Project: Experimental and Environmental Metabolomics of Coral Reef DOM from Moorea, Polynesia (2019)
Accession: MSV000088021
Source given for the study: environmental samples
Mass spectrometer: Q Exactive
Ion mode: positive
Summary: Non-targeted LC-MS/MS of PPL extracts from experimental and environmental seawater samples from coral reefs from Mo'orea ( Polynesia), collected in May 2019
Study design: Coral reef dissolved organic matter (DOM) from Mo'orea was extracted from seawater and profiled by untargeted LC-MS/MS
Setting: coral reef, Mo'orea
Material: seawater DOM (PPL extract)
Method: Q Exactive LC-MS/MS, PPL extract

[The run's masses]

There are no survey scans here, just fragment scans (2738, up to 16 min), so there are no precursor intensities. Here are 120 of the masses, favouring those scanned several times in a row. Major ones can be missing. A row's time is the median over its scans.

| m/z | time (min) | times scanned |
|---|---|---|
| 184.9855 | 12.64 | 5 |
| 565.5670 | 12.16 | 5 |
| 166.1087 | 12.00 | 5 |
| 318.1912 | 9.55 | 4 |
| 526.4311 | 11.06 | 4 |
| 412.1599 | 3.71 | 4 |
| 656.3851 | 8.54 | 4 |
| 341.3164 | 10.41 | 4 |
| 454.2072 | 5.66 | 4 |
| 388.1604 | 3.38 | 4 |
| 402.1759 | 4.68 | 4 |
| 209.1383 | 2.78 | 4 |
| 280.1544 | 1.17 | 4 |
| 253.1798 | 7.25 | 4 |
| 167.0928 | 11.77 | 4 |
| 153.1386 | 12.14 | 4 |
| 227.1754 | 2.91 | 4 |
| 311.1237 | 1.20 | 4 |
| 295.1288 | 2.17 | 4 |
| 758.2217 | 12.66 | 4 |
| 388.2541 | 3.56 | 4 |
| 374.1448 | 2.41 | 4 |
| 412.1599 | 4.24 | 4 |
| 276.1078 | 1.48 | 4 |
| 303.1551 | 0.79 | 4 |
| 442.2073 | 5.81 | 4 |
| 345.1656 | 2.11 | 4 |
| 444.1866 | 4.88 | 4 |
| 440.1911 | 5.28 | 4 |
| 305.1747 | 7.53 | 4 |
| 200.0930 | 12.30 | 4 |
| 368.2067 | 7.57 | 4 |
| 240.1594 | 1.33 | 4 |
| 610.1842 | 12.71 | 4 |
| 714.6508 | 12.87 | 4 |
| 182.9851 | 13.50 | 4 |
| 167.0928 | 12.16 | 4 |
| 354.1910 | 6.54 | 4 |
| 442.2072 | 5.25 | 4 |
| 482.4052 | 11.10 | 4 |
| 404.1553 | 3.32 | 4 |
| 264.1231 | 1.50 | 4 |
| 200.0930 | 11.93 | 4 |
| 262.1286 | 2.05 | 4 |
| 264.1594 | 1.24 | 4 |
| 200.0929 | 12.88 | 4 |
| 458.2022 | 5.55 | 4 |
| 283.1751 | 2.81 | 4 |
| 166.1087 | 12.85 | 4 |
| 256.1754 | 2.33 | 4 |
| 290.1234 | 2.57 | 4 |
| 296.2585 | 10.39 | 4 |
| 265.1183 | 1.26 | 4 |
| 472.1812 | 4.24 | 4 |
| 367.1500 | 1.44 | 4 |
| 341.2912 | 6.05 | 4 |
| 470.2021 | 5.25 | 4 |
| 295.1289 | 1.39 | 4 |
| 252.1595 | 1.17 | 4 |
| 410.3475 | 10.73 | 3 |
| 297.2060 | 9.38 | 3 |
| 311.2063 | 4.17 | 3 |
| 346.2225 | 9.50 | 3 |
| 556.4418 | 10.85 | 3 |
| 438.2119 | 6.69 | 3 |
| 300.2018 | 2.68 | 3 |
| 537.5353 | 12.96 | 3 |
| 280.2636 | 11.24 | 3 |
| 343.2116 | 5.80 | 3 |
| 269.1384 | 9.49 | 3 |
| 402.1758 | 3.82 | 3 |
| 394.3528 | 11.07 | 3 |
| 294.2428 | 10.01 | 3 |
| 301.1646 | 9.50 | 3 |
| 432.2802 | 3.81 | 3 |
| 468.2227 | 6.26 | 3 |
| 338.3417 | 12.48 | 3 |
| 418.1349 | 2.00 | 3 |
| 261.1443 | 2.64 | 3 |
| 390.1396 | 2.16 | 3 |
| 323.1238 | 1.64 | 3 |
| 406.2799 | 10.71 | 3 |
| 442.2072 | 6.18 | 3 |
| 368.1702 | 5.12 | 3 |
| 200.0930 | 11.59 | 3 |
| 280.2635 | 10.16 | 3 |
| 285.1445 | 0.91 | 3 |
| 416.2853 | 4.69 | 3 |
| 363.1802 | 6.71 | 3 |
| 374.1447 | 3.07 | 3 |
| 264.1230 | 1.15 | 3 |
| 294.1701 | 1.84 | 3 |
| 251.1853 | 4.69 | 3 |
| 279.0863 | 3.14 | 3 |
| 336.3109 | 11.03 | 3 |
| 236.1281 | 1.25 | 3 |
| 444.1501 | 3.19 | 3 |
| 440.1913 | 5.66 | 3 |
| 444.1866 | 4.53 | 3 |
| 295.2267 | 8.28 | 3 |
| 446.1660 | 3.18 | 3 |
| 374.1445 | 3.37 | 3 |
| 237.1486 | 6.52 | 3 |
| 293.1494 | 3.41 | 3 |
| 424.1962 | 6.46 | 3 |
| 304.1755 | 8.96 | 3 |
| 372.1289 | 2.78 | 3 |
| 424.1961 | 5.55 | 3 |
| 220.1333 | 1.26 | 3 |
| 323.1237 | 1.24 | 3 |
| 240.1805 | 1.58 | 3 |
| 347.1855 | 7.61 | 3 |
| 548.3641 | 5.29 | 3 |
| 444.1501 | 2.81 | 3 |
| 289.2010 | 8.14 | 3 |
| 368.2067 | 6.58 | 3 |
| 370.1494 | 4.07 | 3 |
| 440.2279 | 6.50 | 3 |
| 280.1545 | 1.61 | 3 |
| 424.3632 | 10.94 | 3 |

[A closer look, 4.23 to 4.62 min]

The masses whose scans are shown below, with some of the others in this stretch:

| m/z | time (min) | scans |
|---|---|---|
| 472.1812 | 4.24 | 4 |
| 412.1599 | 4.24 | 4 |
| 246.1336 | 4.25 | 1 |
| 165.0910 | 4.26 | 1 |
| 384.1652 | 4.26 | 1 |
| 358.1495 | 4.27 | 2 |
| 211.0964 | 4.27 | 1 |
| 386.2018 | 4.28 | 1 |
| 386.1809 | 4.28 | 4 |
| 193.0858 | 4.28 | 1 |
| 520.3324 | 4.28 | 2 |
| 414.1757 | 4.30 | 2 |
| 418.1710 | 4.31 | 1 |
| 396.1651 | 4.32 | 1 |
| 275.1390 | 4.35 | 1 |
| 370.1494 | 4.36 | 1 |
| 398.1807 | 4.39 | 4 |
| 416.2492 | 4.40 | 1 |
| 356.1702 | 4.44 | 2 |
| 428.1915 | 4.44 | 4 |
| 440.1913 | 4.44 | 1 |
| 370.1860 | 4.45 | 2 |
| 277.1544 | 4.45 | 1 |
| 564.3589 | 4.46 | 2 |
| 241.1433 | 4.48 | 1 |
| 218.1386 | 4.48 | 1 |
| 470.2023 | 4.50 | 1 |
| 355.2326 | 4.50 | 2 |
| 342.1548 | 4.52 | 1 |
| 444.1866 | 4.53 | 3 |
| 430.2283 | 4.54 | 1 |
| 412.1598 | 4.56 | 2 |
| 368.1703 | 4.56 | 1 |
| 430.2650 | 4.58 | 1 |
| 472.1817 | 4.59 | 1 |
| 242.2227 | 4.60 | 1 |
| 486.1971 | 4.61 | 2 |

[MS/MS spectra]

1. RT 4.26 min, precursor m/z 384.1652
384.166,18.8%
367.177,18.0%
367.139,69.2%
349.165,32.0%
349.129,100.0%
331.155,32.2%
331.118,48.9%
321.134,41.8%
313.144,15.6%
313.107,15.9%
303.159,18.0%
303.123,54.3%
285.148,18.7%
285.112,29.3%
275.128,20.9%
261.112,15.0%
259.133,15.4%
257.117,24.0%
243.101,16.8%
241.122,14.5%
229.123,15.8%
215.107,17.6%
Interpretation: The ion is C18H26NO8+.
Peaks: 384.166: precursor; 367.139: C18H23O8+; 349.129: C18H21O7+; 331.118: C18H19O6+; 321.134: C17H21O6+; 313.107: C18H17O5+; 303.123: C17H19O5+; 285.112: C17H17O4+; 275.128: C16H19O4+; 261.112: C15H17O4+; 259.133: C16H19O3+; 257.117: C16H17O3+; 243.101: C15H15O3+; 241.122: C16H17O2+; 229.123: C15H17O2+; 215.107: C14H15O2+

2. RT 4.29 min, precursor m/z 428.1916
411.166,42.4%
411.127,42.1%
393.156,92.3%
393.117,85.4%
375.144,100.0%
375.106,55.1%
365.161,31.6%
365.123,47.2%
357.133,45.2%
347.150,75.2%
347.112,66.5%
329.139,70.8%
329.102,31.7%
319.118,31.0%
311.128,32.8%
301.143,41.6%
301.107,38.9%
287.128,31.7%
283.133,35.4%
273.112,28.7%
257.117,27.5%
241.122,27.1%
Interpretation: Ion C20H30NO9+, likely [M+NH4]+ of C20H26O9; structure open.
Peaks: 375.144: C20H23O7+; 365.123: C18H21O8+; 357.133: C20H21O6+; 347.150: C19H23O6+; 347.112: C18H19O7+; 329.139: C19H21O5+; 329.102: C18H17O6+; 319.118: C17H19O6+; 311.128: C19H19O4+; 301.143: C18H21O4+; 301.107: C17H17O5+; 287.128: C17H19O4+; 283.133: C18H19O3+

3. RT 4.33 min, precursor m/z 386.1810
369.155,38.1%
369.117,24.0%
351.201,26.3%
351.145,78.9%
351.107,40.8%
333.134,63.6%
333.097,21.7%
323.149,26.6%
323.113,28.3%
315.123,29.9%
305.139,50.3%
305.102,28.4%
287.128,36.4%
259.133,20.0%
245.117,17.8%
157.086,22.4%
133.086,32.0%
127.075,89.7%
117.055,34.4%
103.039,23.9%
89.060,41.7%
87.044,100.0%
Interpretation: Ion C18H28NO8+, likely [M+NH4]+ of C18H24O8; structure open.
Peaks: 369.155: C18H25O8+; 351.145: C18H23O7+; 333.134: C18H21O6+; 323.149: C17H23O6+; 323.113: C16H19O7+; 315.123: C18H19O5+; 305.139: C17H21O5+; 305.102: C16H17O6+; 287.128: C17H19O4+; 259.133: C16H19O3+; 245.117: C15H17O3+; 157.086: C8H13O3+; 133.086: C6H13O3+; 127.075: C7H11O2+; 117.055: C5H9O3+; 103.039: C4H7O3+; 89.060: C4H9O2+; 87.044: C4H7O2+

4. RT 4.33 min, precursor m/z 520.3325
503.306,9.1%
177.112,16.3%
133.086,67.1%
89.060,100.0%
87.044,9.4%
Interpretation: undecaethylene glycol, C22H46O12, [M+NH4]+, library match (level 2). SMILES OCCOCCOCCOCCOCCOCCOCCOCCOCCOCCOCCO. Belongs to Organic oxygen compounds > Organooxygen compounds.
Peaks: 503.306: C22H47O12+; 177.112: C8H17O4+ from *CCOCCOCCOCCO; 133.086: C6H13O3+ from *CCOCCOCCO; 89.060: C4H9O2+ from *CCOCCO; 87.044: C4H7O2+

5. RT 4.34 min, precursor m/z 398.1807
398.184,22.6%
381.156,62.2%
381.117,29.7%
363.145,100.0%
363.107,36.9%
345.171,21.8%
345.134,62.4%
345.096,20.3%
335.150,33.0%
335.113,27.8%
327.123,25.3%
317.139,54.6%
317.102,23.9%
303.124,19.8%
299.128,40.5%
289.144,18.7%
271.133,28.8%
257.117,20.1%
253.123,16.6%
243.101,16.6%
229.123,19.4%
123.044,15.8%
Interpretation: Ion C19H28NO8+, likely [M+NH4]+ of C19H24O8; structure open.
Peaks: 398.184: precursor; 363.145: C19H23O7+; 345.134: C19H21O6+; 335.113: C17H19O7+; 327.123: C19H19O5+; 317.139: C18H21O5+; 317.102: C17H17O6+; 303.124: C17H19O5+; 299.128: C18H19O4+; 289.144: C17H21O4+; 271.133: C17H19O3+; 257.117: C16H17O3+; 253.123: C17H17O2+; 229.123: C15H17O2+; 123.044: C7H7O2+

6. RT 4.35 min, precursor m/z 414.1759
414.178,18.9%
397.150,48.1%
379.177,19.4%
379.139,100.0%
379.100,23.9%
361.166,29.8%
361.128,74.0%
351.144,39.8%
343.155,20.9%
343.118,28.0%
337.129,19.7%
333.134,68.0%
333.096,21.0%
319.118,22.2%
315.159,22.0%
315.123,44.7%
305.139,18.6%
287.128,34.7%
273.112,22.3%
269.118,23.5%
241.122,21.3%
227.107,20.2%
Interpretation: Ion C19H28NO9+, likely [M+NH4]+ of C19H24O9; structure open.
Peaks: 414.178: precursor; 397.150: C19H25O9+; 379.139: C19H23O8+; 361.128: C19H21O7+; 351.144: C18H23O7+; 343.118: C19H19O6+; 337.129: C17H21O7+; 333.134: C18H21O6+; 333.096: C17H17O7+; 319.118: C17H19O6+; 315.123: C18H19O5+; 305.139: C17H21O5+; 287.128: C17H19O4+; 273.112: C16H17O4+; 269.118: C17H17O3+; 241.122: C16H17O2+; 227.107: C15H15O2+

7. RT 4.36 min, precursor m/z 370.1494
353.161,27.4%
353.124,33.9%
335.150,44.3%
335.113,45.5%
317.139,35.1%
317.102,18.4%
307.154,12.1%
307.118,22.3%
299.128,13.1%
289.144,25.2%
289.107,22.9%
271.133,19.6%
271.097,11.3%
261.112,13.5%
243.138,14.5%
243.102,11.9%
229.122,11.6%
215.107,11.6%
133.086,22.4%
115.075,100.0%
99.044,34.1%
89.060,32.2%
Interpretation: Ion C17H24NO8+, likely [M+NH4]+ of C17H20O8; structure open.
Peaks: 353.124: C17H21O8+; 335.113: C17H19O7+; 317.102: C17H17O6+; 307.118: C16H19O6+; 289.107: C16H17O5+; 271.097: C16H15O4+; 261.112: C15H17O4+; 243.138: C16H19O2+; 243.102: C15H15O3+; 229.122: C15H17O2+; 215.107: C14H15O2+; 133.086: C6H13O3+; 115.075: C6H11O2+; 99.044: C5H7O2+; 89.060: C4H9O2+

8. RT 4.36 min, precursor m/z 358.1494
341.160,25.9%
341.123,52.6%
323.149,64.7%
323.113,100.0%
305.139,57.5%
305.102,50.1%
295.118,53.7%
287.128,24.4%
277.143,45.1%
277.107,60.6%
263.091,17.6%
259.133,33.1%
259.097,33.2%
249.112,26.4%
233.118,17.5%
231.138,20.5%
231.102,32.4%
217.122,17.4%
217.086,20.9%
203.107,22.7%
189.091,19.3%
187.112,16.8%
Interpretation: Ion C16H24NO8+, likely [M+NH4]+ of C16H20O8; structure open.
Peaks: 341.123: C16H21O8+; 323.113: C16H19O7+; 305.102: C16H17O6+; 295.118: C15H19O6+; 277.107: C15H17O5+; 263.091: C14H15O5+; 259.097: C15H15O4+; 249.112: C14H17O4+; 233.118: C14H17O3+; 231.138: C15H19O2+; 231.102: C14H15O3+; 217.122: C14H17O2+; 217.086: C13H13O3+; 203.107: C13H15O2+; 189.091: C12H13O2+; 187.112: C13H15O+

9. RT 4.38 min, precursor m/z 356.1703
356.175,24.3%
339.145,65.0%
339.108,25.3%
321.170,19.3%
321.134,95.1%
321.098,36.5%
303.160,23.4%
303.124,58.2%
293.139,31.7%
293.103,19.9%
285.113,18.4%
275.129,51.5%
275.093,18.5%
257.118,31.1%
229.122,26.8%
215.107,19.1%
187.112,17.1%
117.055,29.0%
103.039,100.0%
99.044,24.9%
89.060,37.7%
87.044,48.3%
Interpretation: Ion C17H26NO7+, likely [M+NH4]+ of C17H22O7; structure open.
Peaks: 257.118: C16H17O3+; 229.122: C15H17O2+; 215.107: C14H15O2+; 187.112: C13H15O+; 117.055: C5H9O3+; 103.039: C4H7O3+; 99.044: C5H7O2+; 89.060: C4H9O2+; 87.044: C4H7O2+

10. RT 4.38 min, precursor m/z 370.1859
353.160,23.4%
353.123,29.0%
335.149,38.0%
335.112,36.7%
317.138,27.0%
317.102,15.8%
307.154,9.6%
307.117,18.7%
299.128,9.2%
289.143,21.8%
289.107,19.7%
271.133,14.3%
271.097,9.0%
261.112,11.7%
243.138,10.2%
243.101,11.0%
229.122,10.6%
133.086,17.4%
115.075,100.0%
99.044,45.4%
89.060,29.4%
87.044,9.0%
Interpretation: Ion C18H28NO7+, likely [M+NH4]+ of C18H24O7; structure open.
Peaks: 353.160: C18H25O7+; 335.149: C18H23O6+; 317.138: C18H21O5+; 307.154: C17H23O5+; 307.117: C16H19O6+; 299.128: C18H19O4+; 289.143: C17H21O4+; 289.107: C16H17O5+; 271.133: C17H19O3+; 271.097: C16H15O4+; 261.112: C15H17O4+; 243.138: C16H19O2+; 243.101: C15H15O3+; 229.122: C15H17O2+; 133.086: C6H13O3+; 115.075: C6H11O2+; 99.044: C5H7O2+; 89.060: C4H9O2+; 87.044: C4H7O2+

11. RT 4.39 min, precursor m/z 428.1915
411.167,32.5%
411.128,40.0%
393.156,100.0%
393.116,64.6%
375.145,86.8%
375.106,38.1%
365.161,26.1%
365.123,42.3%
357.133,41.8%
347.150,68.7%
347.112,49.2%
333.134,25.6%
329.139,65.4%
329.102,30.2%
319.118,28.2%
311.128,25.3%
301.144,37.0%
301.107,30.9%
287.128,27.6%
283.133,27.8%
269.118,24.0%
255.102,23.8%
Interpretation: Ion C20H30NO9+, likely [M+NH4]+ of C20H26O9; structure open.
Peaks: 393.156: C20H25O8+; 375.145: C20H23O7+; 365.123: C18H21O8+; 357.133: C20H21O6+; 347.150: C19H23O6+; 347.112: C18H19O7+; 333.134: C18H21O6+; 329.139: C19H21O5+; 329.102: C18H17O6+; 319.118: C17H19O6+; 311.128: C19H19O4+; 301.144: C18H21O4+; 301.107: C17H17O5+; 287.128: C17H19O4+; 283.133: C18H19O3+; 269.118: C17H17O3+

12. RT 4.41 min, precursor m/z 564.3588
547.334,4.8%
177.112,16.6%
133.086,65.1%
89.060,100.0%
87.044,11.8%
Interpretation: Neutral formula C24H50O13 ([M+NH4]+); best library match dodecaethylene glycol, SMILES OCCOCCOCCOCCOCCOCCOCCOCCOCCOCCOCCOCCO. Compound class: Organic oxygen compounds / Organooxygen compounds.
Peaks: 547.334: C24H51O13+; 177.112: C8H17O4+ from *CCOCCOCCOCCO; 133.086: C6H13O3+ from *CCOCCOCCO; 89.060: C4H9O2+ from *CCOCCO; 87.044: C4H7O2+

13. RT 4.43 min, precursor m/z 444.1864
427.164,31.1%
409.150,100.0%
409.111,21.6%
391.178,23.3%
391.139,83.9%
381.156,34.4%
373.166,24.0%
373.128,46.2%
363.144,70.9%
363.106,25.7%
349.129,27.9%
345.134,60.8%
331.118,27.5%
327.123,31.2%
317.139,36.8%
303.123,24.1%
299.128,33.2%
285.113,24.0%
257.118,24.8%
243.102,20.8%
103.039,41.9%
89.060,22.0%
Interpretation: Ion C20H30NO10+, likely [M+NH4]+ of C20H26O10; structure open.
Peaks: 409.150: C20H25O9+; 391.139: C20H23O8+; 381.156: C19H25O8+; 373.128: C20H21O7+; 363.144: C19H23O7+; 349.129: C18H21O7+; 345.134: C19H21O6+; 331.118: C18H19O6+; 327.123: C19H19O5+; 317.139: C18H21O5+; 303.123: C17H19O5+; 299.128: C18H19O4+; 285.113: C17H17O4+; 243.102: C15H15O3+; 103.039: C4H7O3+; 89.060: C4H9O2+

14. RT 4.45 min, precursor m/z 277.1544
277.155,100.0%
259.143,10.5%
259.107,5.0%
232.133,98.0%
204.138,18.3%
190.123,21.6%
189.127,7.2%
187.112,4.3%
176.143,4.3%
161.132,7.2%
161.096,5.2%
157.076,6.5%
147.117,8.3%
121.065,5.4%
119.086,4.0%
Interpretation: Ion C15H21N2O3+, likely [M+H]+ of C15H20N2O3; structure open.
Peaks: 277.155: precursor; 232.133: C14H18NO2+; 204.138: C13H18NO+; 190.123: C12H16NO+; 189.127: C13H17O+; 187.112: C13H15O+; 176.143: C12H18N+; 161.132: C12H17+; 161.096: C11H13O+; 157.076: C10H9N2+; 147.117: C11H15+; 121.065: C8H9O+; 119.086: C9H11+

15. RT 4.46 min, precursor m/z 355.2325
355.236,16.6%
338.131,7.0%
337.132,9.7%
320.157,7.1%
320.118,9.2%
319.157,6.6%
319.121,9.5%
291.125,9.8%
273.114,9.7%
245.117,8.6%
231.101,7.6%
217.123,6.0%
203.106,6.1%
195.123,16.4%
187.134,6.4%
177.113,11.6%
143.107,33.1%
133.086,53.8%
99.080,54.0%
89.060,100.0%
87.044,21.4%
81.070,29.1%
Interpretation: Ion C16H35O8+, likely [M+H]+ of C16H34O8; structure open.
Peaks: 355.236: precursor; 195.123: C8H19O5+; 187.134: C10H19O3+; 177.113: C8H17O4+; 143.107: C8H15O2+; 133.086: C6H13O3+; 99.080: C6H11O+; 89.060: C4H9O2+; 87.044: C4H7O2+; 81.070: C6H9+

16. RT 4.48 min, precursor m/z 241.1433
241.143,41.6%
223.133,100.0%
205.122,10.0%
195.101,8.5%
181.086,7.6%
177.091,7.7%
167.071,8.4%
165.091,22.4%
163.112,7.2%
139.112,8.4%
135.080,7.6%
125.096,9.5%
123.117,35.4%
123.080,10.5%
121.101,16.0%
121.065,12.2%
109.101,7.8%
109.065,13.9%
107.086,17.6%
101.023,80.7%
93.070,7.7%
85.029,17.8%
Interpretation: Ion C13H21O4+, likely [M+H]+ of C13H20O4; structure open.
Peaks: 241.143: precursor; 223.133: C13H19O3+; 205.122: C13H17O2+; 195.101: C11H15O3+; 181.086: C10H13O3+; 177.091: C11H13O2+; 167.071: C9H11O3+; 165.091: C10H13O2+; 163.112: C11H15O+; 139.112: C9H15O+; 135.080: C9H11O+; 125.096: C8H13O+; 123.117: C9H15+; 123.080: C8H11O+; 121.101: C9H13+; 121.065: C8H9O+; 109.101: C8H13+; 109.065: C7H9O+; 107.086: C8H11+; 101.023: C4H5O3+; 93.070: C7H9+; 85.029: C4H5O2+

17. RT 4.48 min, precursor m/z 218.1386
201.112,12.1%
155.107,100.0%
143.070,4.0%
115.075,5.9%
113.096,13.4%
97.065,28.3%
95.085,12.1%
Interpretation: The ion is C10H20NO4+.
Peaks: 201.112: C10H17O4+; 155.107: C9H15O2+; 143.070: C7H11O3+; 115.075: C6H11O2+; 113.096: C7H13O+; 97.065: C6H9O+; 95.085: C7H11+

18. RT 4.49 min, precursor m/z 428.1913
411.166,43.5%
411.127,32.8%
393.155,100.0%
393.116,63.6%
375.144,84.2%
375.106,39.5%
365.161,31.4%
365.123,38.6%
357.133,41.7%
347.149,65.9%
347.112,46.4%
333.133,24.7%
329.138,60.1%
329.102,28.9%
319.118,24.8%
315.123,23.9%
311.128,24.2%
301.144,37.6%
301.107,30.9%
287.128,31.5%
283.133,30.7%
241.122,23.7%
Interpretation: Ion C20H30NO9+, likely [M+NH4]+ of C20H26O9; structure open.
Peaks: 411.166: C20H27O9+; 393.155: C20H25O8+; 375.144: C20H23O7+; 365.161: C19H25O7+; 365.123: C18H21O8+; 357.133: C20H21O6+; 347.149: C19H23O6+; 347.112: C18H19O7+; 333.133: C18H21O6+; 329.138: C19H21O5+; 329.102: C18H17O6+; 319.118: C17H19O6+; 315.123: C18H19O5+; 311.128: C19H19O4+; 301.144: C18H21O4+; 301.107: C17H17O5+; 287.128: C17H19O4+; 283.133: C18H19O3+

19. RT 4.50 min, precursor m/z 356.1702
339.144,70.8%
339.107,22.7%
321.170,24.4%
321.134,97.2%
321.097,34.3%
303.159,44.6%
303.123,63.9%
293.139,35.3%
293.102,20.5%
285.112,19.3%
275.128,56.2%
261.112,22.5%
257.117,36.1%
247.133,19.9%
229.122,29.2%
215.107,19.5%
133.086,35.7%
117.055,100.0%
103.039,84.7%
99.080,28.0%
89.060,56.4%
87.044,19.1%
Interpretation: Ion C17H26NO7+, likely [M+NH4]+ of C17H22O7; structure open.
Peaks: 339.144: C17H23O7+; 321.134: C17H21O6+; 303.123: C17H19O5+; 293.139: C16H21O5+; 293.102: C15H17O6+; 285.112: C17H17O4+; 275.128: C16H19O4+; 261.112: C15H17O4+; 257.117: C16H17O3+; 247.133: C15H19O3+; 229.122: C15H17O2+; 215.107: C14H15O2+; 133.086: C6H13O3+; 117.055: C5H9O3+; 103.039: C4H7O3+; 99.080: C6H11O+; 89.060: C4H9O2+; 87.044: C4H7O2+

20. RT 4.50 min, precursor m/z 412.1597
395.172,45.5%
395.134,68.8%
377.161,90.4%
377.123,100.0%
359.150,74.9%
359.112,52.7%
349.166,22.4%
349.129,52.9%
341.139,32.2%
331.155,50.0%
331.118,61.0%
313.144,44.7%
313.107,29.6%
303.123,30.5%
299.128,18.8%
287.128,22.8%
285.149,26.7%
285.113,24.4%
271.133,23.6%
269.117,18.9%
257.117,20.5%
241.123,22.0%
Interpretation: Ion C19H26NO9+, likely [M+NH4]+ of C19H22O9; structure open.
Peaks: 395.134: C19H23O9+; 377.123: C19H21O8+; 359.112: C19H19O7+; 349.129: C18H21O7+; 331.118: C18H19O6+; 313.107: C18H17O5+; 303.123: C17H19O5+; 299.128: C18H19O4+; 287.128: C17H19O4+; 285.149: C18H21O3+; 285.113: C17H17O4+; 271.133: C17H19O3+; 269.117: C17H17O3+; 257.117: C16H17O3+; 241.123: C16H17O2+

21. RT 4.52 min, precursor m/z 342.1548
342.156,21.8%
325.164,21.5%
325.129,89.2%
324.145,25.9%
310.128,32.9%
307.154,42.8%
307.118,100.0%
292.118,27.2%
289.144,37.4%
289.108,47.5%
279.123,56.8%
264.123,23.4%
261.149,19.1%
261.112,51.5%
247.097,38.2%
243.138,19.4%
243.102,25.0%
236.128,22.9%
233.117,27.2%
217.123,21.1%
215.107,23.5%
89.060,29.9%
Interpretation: The ion is C16H24NO7+.
Peaks: 342.156: precursor; 325.129: C16H21O7+; 324.145: C16H22NO6+; 310.128: C15H20NO6+; 307.118: C16H19O6+; 292.118: C15H18NO5+; 289.108: C16H17O5+; 279.123: C15H19O5+; 264.123: C14H18NO4+; 261.112: C15H17O4+; 247.097: C14H15O4+; 243.102: C15H15O3+; 236.128: C13H18NO3+; 233.117: C14H17O3+; 217.123: C14H17O2+; 215.107: C14H15O2+; 89.060: C4H9O2+

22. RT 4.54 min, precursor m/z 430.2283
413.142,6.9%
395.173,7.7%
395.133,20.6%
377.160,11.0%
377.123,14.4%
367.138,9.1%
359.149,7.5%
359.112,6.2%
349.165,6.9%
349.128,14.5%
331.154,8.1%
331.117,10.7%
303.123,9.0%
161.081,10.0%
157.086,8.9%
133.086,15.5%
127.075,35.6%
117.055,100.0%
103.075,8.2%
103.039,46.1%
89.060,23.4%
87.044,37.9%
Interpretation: Ion C17H36NO11+, likely [M+NH4]+ of C17H32O11; structure open. Likely class: Carboxylic acids and derivatives.
Possible structures for C17H32O11 [M+NH4]+ (probability): COC(=O)COCCOCCOCCOCCOCCOCCOCC(=O)O: 44%; something else: 56%
Peaks: 161.081: C7H13O4+; 157.086: C8H13O3+; 133.086: C6H13O3+; 127.075: C7H11O2+; 117.055: C5H9O3+; 103.075: C5H11O2+; 103.039: C4H7O3+; 89.060: C4H9O2+; 87.044: C4H7O2+

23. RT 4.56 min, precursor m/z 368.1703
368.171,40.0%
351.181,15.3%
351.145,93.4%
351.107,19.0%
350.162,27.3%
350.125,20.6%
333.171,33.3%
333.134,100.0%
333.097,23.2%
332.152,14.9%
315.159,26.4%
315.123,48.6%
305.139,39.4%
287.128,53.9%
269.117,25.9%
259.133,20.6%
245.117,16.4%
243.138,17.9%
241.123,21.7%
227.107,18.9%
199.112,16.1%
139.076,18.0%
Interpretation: Ion C18H26NO7+, likely [M+NH4]+ of C18H22O7; structure open.
Peaks: 368.171: precursor; 333.134: C18H21O6+; 315.123: C18H19O5+; 305.139: C17H21O5+; 287.128: C17H19O4+; 269.117: C17H17O3+; 259.133: C16H19O3+; 245.117: C15H17O3+; 243.138: C16H19O2+; 241.123: C16H17O2+; 227.107: C15H15O2+; 199.112: C14H15O+; 139.076: C8H11O2+

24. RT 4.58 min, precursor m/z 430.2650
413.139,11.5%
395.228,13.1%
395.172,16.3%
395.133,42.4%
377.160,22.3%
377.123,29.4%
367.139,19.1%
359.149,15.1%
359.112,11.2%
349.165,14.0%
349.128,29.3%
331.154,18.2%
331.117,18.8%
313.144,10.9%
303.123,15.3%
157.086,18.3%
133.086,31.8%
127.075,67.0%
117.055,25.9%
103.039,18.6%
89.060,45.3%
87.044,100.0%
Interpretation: Ion C18H40NO10+, likely [M+NH4]+ of C18H36O10; structure open.
Peaks: 395.228: C18H35O9+; 157.086: C8H13O3+; 133.086: C6H13O3+; 127.075: C7H11O2+; 117.055: C5H9O3+; 103.039: C4H7O3+; 89.060: C4H9O2+; 87.044: C4H7O2+

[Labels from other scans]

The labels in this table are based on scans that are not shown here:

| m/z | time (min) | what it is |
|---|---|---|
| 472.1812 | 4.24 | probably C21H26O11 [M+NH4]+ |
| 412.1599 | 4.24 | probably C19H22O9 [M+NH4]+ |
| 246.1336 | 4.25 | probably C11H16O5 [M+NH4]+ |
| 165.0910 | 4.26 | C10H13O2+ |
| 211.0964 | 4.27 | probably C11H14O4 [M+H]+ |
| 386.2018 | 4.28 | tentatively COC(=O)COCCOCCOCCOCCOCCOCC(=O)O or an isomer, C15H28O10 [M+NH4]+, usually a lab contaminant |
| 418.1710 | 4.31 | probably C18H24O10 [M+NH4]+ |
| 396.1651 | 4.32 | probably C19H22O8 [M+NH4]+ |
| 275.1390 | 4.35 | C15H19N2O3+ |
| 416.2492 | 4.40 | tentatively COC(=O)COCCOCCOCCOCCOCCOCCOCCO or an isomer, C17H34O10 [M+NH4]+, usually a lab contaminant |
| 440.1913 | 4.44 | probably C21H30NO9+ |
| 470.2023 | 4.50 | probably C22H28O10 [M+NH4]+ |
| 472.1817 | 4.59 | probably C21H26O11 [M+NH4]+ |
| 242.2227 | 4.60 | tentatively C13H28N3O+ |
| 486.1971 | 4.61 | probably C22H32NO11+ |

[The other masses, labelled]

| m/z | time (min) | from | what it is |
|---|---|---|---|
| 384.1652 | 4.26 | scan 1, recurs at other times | C18H26NO8+ (perhaps background, or a peak's tail) |
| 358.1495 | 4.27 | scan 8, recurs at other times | probably C16H20O8 [M+NH4]+ (perhaps background, or a peak's tail) |
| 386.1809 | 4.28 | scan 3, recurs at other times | probably C18H24O8 [M+NH4]+ (perhaps background, or a peak's tail) |
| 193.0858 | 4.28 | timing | probably [M+H-H2O]+ of the molecule that gives 211.0964 (C11H14O4) |
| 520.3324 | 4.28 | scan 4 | putatively undecaethylene glycol, C22H46O12 [M+NH4]+, usually a lab contaminant |
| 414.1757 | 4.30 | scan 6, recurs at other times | probably C19H24O9 [M+NH4]+ (perhaps background, or a peak's tail) |
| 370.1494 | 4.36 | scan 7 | probably C17H20O8 [M+NH4]+ |
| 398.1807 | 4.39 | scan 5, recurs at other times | probably C19H24O8 [M+NH4]+ (perhaps background, or a peak's tail) |
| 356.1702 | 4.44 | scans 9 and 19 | probably C17H22O7 [M+NH4]+ |
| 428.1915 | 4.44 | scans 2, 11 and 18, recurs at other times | probably C20H26O9 [M+NH4]+ (perhaps background, or a peak's tail) |
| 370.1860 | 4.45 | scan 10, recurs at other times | probably C18H24O7 [M+NH4]+ (perhaps background, or a peak's tail) |
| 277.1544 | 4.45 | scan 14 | probably C15H20N2O3 [M+H]+ |
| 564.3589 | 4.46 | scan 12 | putatively dodecaethylene glycol, C24H50O13 [M+NH4]+, usually a lab contaminant |
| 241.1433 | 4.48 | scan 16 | probably C13H20O4 [M+H]+ |
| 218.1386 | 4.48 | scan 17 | C10H20NO4+ |
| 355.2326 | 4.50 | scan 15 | probably C16H34O8 [M+H]+, in a PEG-type series, so probably a contaminant |
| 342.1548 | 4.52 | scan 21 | C16H24NO7+ |
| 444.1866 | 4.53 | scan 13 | probably C20H26O10 [M+NH4]+ |
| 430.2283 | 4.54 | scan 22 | probably C17H32O11 [M+NH4]+ |
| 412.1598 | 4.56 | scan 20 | probably C19H22O9 [M+NH4]+ |
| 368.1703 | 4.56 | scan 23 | probably C18H22O7 [M+NH4]+ |
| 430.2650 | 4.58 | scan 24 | probably C18H36O10 [M+NH4]+ |

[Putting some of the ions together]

- At 4.27 min, 2 masses probably come from one molecule, C11H14O4: 211.0964 [M+H]+ and 193.0858 [M+H-H2O]+.